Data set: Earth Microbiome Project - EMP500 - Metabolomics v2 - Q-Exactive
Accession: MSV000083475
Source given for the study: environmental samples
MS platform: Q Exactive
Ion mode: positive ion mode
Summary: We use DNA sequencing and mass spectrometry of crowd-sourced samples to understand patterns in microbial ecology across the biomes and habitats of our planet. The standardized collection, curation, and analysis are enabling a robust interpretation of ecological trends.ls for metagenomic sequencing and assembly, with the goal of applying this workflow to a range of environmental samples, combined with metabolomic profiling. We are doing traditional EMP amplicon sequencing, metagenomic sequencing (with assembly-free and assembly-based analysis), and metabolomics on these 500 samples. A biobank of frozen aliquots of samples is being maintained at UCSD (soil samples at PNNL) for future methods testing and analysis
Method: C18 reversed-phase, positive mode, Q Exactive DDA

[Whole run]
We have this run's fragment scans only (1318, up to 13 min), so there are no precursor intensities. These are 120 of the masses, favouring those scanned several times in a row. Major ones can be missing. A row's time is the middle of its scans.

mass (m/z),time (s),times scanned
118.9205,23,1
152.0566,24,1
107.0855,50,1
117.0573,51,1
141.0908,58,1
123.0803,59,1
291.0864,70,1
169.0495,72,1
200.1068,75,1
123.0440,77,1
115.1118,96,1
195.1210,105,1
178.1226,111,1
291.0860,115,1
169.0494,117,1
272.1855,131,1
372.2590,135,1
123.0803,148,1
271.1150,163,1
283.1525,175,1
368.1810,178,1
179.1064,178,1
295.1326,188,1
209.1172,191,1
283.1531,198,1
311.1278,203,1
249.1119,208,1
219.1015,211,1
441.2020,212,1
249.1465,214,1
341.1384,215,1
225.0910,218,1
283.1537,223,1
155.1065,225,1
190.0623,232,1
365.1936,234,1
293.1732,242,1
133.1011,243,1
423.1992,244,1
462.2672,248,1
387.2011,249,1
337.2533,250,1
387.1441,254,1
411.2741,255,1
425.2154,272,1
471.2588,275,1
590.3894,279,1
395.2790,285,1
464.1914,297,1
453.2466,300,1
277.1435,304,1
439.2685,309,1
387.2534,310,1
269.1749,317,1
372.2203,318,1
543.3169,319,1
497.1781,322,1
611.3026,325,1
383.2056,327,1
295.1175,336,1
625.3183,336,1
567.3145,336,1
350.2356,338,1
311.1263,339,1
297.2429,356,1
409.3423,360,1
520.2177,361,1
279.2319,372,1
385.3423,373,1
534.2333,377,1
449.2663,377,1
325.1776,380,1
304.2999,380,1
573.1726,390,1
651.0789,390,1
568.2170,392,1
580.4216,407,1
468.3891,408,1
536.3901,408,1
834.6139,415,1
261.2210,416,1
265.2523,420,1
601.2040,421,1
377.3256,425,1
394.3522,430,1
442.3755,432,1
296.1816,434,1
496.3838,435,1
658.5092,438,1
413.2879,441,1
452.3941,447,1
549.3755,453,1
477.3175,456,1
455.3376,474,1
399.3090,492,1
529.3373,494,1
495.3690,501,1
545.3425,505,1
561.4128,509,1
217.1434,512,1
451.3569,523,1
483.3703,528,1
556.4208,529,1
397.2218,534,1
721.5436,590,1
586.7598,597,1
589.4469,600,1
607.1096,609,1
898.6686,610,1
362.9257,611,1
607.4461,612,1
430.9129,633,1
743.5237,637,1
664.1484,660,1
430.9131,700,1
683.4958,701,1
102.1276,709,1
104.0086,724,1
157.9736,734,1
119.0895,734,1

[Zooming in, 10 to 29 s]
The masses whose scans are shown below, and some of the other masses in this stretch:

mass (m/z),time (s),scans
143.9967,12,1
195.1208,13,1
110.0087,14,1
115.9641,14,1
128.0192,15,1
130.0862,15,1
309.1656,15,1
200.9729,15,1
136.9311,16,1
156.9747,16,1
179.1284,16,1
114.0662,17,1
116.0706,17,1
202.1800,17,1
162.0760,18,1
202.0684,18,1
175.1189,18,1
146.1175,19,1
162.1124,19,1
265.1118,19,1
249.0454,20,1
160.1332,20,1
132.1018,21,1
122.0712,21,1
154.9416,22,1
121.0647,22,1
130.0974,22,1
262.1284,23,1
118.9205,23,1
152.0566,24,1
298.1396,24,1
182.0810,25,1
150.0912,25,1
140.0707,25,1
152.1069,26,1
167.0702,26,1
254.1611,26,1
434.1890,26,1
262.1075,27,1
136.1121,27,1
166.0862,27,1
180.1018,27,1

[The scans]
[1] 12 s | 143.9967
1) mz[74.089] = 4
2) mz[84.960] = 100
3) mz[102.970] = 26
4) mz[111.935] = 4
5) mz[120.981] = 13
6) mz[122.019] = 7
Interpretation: Reads as inorganic or metal-containing ion.

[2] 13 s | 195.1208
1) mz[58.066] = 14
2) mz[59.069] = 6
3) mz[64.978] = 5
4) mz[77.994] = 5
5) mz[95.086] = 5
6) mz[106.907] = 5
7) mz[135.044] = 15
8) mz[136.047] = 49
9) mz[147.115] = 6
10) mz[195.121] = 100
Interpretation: The ion is C11H16NO2+. What was isolated is the M+1 isotope of that ion.

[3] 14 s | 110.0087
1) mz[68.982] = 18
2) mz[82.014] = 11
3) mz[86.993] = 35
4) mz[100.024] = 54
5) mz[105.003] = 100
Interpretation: Reads as magnesium adduct ion (MgC3H4NO2+).

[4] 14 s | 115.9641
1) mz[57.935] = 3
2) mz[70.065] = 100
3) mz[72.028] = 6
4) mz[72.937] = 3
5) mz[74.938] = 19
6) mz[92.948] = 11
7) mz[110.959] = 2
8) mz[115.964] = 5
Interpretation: Reads as nickel adduct ion (NiC2H4NO+). A better scan would help confirm this.

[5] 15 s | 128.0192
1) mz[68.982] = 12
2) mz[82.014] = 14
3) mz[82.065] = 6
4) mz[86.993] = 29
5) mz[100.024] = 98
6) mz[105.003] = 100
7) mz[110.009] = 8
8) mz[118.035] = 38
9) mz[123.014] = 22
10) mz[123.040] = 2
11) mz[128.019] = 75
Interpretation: Reads as magnesium adduct ion (MgC3H6NO3+).

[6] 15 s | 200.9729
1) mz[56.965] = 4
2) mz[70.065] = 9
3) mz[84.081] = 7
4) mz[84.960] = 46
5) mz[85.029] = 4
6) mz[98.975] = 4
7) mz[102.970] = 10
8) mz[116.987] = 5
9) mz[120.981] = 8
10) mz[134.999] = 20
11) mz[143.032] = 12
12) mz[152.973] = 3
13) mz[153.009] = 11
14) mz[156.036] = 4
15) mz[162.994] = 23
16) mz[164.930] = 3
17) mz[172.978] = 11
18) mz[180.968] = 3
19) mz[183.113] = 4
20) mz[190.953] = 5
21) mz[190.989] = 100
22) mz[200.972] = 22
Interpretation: Reads as calcium adduct ion (CaC8H3NO3+).

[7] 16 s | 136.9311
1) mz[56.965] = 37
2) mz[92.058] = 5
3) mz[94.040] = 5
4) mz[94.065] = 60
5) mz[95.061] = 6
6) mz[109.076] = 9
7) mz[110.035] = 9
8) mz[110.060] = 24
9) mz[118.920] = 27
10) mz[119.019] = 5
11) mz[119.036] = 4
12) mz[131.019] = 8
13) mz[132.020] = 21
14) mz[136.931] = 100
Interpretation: Mass differences fit H2O to 118.920, HPO3 to 56.965.

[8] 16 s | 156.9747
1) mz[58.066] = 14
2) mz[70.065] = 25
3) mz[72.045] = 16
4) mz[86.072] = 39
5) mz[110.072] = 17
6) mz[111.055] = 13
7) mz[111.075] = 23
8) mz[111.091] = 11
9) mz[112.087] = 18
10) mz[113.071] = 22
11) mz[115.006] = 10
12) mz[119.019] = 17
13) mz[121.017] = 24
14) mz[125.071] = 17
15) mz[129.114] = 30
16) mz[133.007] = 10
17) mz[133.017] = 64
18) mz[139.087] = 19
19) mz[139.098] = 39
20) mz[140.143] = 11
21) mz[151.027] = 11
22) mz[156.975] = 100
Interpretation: Not annotated.

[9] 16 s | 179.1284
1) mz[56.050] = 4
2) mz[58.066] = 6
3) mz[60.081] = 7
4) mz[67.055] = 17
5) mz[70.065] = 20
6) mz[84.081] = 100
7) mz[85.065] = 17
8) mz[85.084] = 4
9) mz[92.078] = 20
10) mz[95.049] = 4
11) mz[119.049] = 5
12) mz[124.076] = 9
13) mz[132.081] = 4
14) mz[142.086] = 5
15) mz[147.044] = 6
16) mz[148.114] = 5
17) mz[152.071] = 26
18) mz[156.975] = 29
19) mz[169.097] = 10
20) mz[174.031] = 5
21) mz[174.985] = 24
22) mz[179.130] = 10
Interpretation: Tentative composition C9H15N4+. The call may need more than this one scan.
Peaks: 58.066 C3H8N+; 60.081 C3H10N+; 67.055 C5H7+; 70.065 C4H8N+; 84.081 C5H10N+ (C4H5N3 lost); 179.130 C9H15N4+ precursor

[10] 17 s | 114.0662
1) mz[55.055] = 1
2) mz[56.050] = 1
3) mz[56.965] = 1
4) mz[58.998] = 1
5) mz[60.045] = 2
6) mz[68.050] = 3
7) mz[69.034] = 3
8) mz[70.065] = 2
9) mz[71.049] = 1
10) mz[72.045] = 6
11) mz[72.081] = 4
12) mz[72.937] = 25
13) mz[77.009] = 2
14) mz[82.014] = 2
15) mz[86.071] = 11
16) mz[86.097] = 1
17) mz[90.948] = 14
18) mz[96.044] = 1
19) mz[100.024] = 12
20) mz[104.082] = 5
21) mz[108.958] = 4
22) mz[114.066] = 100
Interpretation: The ion is C4H8N3O+.

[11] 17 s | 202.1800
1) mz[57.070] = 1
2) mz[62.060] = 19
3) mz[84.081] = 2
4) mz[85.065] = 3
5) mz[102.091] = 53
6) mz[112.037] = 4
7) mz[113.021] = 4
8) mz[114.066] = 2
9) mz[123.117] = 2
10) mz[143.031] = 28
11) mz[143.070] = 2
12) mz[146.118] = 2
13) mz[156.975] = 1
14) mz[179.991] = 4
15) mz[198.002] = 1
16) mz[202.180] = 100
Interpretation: [M+H]+ of C11H23NO2, probably 4-Hydroxy-1-(2-hydroxyethyl)-2,2,6,6-tetramethylpiperidine, CC1(C)CC(O)CC(C)(C)N1CCO. Likely class: Piperidines.
Peaks: 62.060 C2H8NO+; 85.065 C5H9O+; 102.091 C5H12NO+; 123.117 C9H15+; 202.180 C11H24NO2+ precursor
Chance of each structure for C11H23NO2 [M+H]+: 4-Hydroxy-1-(2-hydroxyethyl)-2,2,6,6-tetramethylpiperidine, CC1(C)CC(O)CC(C)(C)N1CCO: 0.74; 1-(2-hydroxyethyl)-2,2,5,6-tetramethylpiperidin-4-ol, CC1C(O)CC(C)(C)N(CCO)C1C: 0.04; 1-(2-hydroxyethyl)-2,2,5,5-tetramethylpiperidin-4-ol, CC1(C)CN(CCO)C(C)(C)CC1O: 0.04; other: 0.18

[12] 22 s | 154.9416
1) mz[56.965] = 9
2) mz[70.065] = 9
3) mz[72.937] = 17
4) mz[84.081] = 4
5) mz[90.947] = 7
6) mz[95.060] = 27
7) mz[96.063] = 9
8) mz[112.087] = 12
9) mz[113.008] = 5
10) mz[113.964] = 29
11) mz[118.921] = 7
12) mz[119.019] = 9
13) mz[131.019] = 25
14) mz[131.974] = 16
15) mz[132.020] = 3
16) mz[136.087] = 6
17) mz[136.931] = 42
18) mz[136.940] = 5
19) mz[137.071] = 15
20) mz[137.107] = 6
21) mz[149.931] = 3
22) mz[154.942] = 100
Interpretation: Reads as inorganic or metal-containing ion.

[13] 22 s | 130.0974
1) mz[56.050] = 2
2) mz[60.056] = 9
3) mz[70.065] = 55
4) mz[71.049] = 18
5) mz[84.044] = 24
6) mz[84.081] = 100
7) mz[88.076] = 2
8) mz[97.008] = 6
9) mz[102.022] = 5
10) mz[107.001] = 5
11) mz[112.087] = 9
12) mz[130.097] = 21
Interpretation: The ion is C5H12N3O+. Possibly formed in the source.

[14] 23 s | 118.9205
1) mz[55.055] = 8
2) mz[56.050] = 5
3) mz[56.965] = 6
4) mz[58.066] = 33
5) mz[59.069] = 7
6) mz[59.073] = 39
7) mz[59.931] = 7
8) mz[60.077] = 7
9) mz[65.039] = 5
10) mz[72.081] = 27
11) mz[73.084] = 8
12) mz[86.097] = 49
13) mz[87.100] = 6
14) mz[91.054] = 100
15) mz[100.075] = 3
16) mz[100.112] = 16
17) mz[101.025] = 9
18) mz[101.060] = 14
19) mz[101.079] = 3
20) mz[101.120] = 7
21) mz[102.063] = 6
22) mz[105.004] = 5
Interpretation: Unknown.

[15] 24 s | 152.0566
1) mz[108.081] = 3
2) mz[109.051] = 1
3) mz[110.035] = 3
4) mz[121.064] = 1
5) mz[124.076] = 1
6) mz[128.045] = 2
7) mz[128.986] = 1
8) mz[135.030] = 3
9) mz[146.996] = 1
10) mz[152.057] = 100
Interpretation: The ion is C5H6N5O+.

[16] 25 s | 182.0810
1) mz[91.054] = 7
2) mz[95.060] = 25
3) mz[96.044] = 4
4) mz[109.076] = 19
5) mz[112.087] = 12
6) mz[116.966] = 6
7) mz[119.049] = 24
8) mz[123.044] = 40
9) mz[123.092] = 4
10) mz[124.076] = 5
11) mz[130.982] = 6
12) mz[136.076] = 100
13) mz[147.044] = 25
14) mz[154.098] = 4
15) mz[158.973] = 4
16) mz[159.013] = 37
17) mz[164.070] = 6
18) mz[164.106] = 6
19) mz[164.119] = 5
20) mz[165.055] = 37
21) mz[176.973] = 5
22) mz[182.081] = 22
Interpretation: [M+H]+ of C9H11NO3, probably Tyrosine, NC(Cc1ccc(O)cc1)C(=O)O. Likely class: Carboxylic acids and derivatives.
Peaks: 91.054 C7H7+ benzyl/tropylium; 96.044 C5H6NO+ (C4H6O2 lost); 119.049 C8H7O+ (CH5NO2 lost); 123.044 C7H7O2+ (C2H5NO lost); 124.076 C7H10NO+ (C2H2O2 lost); 136.076 C8H10NO+ tyrosine immonium; 147.044 C9H7O2+ (H2O + NH3 lost); 164.070 C9H10NO2+ (H2O lost); 165.055 C9H9O3+ (NH3 lost); 182.081 C9H12NO3+ precursor
Chance of each structure for C9H11NO3 [M+H]+: Tyrosine, NC(Cc1ccc(O)cc1)C(=O)O: 0.84; other: 0.16

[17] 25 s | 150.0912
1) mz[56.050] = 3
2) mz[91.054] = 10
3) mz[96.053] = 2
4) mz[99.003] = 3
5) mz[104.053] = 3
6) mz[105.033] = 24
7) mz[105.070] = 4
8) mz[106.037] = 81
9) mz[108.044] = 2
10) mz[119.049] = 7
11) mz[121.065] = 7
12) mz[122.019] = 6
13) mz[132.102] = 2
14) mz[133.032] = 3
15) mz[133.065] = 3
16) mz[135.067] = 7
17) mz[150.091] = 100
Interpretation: Tentative composition C9H12NO+.

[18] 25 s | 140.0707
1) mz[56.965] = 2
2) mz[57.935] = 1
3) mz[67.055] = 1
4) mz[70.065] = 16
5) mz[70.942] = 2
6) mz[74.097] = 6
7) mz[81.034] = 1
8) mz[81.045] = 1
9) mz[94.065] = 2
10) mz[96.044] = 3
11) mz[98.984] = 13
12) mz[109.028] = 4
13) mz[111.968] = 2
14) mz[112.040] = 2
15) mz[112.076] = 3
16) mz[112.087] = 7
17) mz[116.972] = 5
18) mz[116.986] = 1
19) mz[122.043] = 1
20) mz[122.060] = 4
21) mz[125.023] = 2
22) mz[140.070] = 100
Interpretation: The ion is C7H10NO2+.

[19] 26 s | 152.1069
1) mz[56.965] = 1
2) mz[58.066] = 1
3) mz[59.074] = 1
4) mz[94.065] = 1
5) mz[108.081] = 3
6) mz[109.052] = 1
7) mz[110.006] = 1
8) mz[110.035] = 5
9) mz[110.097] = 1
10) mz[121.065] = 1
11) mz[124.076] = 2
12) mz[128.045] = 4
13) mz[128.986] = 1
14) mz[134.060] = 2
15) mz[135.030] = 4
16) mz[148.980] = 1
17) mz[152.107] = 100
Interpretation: Tentative composition C9H14NO+.

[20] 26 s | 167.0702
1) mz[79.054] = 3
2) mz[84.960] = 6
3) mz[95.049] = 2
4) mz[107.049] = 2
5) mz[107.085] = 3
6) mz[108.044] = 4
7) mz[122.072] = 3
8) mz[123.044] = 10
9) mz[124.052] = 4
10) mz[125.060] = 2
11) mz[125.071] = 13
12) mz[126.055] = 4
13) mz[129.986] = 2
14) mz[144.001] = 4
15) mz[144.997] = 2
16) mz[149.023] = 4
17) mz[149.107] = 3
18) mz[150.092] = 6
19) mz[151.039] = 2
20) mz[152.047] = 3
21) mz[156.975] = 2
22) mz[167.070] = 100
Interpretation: Mass differences fit C2H2O to 125.060, C2H4O2 to 107.049. Small ions: 126.055 C6H8NO2+, 125.071 C6H9N2O+, 123.044 C7H7O2+, 122.072 C6H8N3+, 108.044 C6H6NO+, 107.085 C8H11+, 107.049 C7H7O+, 95.049 C6H7O+, 79.054 C6H7+.

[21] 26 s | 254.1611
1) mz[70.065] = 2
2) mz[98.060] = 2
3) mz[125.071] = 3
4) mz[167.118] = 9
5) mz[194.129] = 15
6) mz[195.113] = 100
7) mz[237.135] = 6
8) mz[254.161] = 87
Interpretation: [M+H]+ of C11H19N5O2; a weak lead is Verpacamide A, NC(N)=NCCCC1NC(=O)C2CCCN2C1=O or something close to it. Likely class: Carboxylic acids and derivatives.
Peaks: 167.118 C9H15N2O+ (C2H5N3O lost); 194.129 C10H16N3O+ (CH4N2O lost); 195.113 C10H15N2O2+ (CH5N3 lost); 237.135 C11H17N4O2+ (NH3 lost); 254.161 C11H20N5O2+ precursor

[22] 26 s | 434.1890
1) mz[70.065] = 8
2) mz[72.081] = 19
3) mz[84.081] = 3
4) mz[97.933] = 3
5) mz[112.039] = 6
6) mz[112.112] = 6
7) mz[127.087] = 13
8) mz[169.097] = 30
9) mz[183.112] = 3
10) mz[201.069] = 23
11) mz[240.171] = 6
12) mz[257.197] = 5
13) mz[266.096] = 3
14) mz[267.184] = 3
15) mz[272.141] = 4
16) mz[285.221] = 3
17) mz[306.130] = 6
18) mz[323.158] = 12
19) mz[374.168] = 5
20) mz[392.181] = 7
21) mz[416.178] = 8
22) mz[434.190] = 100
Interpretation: C17H32N5O4S2+; most likely C17H31N5O4S2 as [M+H]+. No structure assigned. Likely class: Carboxylic acids and derivatives.
Peaks: 70.065 C4H8N+; 72.081 C4H10N+; 84.081 C5H10N+; 112.039 C5H6NO2+; 112.112 C7H14N+; 127.087 C6H11N2O+; 169.097 C8H13N2O2+; 183.112 C9H15N2O2+; 240.171 C12H22N3O2+; 257.197 C12H25N4O2+; 266.096 C12H16N3O2S+; 306.130 C12H24N3O2S2+; 323.158 C12H27N4O2S2+; 374.168 C15H28N5O2S2+ (C2H4O2 lost); 416.178 C17H30N5O3S2+ (H2O lost); 434.190 C17H32N5O4S2+ precursor

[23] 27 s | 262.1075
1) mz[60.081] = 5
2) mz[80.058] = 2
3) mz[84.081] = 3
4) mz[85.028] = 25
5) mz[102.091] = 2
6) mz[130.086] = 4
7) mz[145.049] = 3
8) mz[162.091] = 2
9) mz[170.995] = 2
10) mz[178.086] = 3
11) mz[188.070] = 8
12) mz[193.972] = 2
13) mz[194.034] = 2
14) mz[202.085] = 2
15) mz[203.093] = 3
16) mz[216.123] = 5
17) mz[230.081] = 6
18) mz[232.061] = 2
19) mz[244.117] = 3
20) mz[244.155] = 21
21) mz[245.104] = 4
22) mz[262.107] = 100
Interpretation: Tentative composition C14H16NO4+.
Peaks: 60.081 C3H10N+; 84.081 C5H10N+; 85.028 C4H5O2+; 130.086 C6H12NO2+; 145.049 C6H9O4+; 162.091 C10H12NO+; 178.086 C10H12NO2+ (C4H4O2 lost); 188.070 C11H10NO2+ (C3H6O2 lost); 203.093 C12H13NO2+•; 230.081 C13H12NO3+ (CH4O lost); 232.061 C12H10NO4+ (C2H6 lost); 245.104 C14H15NO3+•; 262.107 C14H16NO4+ precursor

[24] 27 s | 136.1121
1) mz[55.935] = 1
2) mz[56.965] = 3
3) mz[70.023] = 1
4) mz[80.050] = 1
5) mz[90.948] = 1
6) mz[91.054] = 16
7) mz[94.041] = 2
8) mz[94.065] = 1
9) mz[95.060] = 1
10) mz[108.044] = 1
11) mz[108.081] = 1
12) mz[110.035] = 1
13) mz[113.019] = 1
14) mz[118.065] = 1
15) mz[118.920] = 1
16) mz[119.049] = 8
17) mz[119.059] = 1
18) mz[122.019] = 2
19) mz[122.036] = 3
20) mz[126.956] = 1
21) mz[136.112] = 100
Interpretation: The ion is C9H14N+.

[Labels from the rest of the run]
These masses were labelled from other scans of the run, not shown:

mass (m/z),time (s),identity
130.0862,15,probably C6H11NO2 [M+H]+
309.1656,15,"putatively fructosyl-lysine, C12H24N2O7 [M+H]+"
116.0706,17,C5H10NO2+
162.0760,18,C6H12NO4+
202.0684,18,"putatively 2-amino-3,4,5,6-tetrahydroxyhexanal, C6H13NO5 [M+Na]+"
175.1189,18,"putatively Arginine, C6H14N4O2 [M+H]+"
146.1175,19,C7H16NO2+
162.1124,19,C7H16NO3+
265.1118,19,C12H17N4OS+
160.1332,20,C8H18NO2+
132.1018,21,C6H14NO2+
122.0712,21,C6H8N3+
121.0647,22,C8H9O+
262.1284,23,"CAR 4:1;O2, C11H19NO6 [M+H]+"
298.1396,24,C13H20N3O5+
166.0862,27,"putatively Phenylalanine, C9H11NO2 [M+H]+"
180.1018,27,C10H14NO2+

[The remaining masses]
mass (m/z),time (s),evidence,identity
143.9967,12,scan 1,probably an inorganic or metal-containing ion
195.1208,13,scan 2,perhaps an isotope peak of C11H16NO2+
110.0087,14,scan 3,probably a magnesium adduct ion
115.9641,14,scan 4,probably a nickel adduct ion
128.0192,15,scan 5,probably a magnesium adduct ion
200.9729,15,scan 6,probably a calcium adduct ion
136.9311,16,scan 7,unknown
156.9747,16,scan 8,unknown
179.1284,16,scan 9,tentatively C9H15N4+
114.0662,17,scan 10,probably C4H8N3O+
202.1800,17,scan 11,"likely 4-Hydroxy-1-(2-hydroxyethyl)-2,2,6,6-tetramethylpiperidine, C11H23NO2 [M+H]+, usually a lab contaminant"
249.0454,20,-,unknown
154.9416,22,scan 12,probably an inorganic or metal-containing ion
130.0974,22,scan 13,probably C5H12N3O+
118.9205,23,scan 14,unknown
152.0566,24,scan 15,probably C5H6N5O+
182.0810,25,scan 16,"likely Tyrosine, C9H11NO3 [M+H]+"
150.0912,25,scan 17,tentatively C9H12NO+
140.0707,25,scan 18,probably C7H10NO2+
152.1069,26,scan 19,tentatively C9H14NO+
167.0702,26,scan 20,unknown
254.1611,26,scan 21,"tentatively Verpacamide A or an isomer, C11H19N5O2 [M+H]+"
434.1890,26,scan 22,probably C17H31N5O4S2 [M+H]+
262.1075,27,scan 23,tentatively C14H16NO4+
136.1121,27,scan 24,probably C9H14N+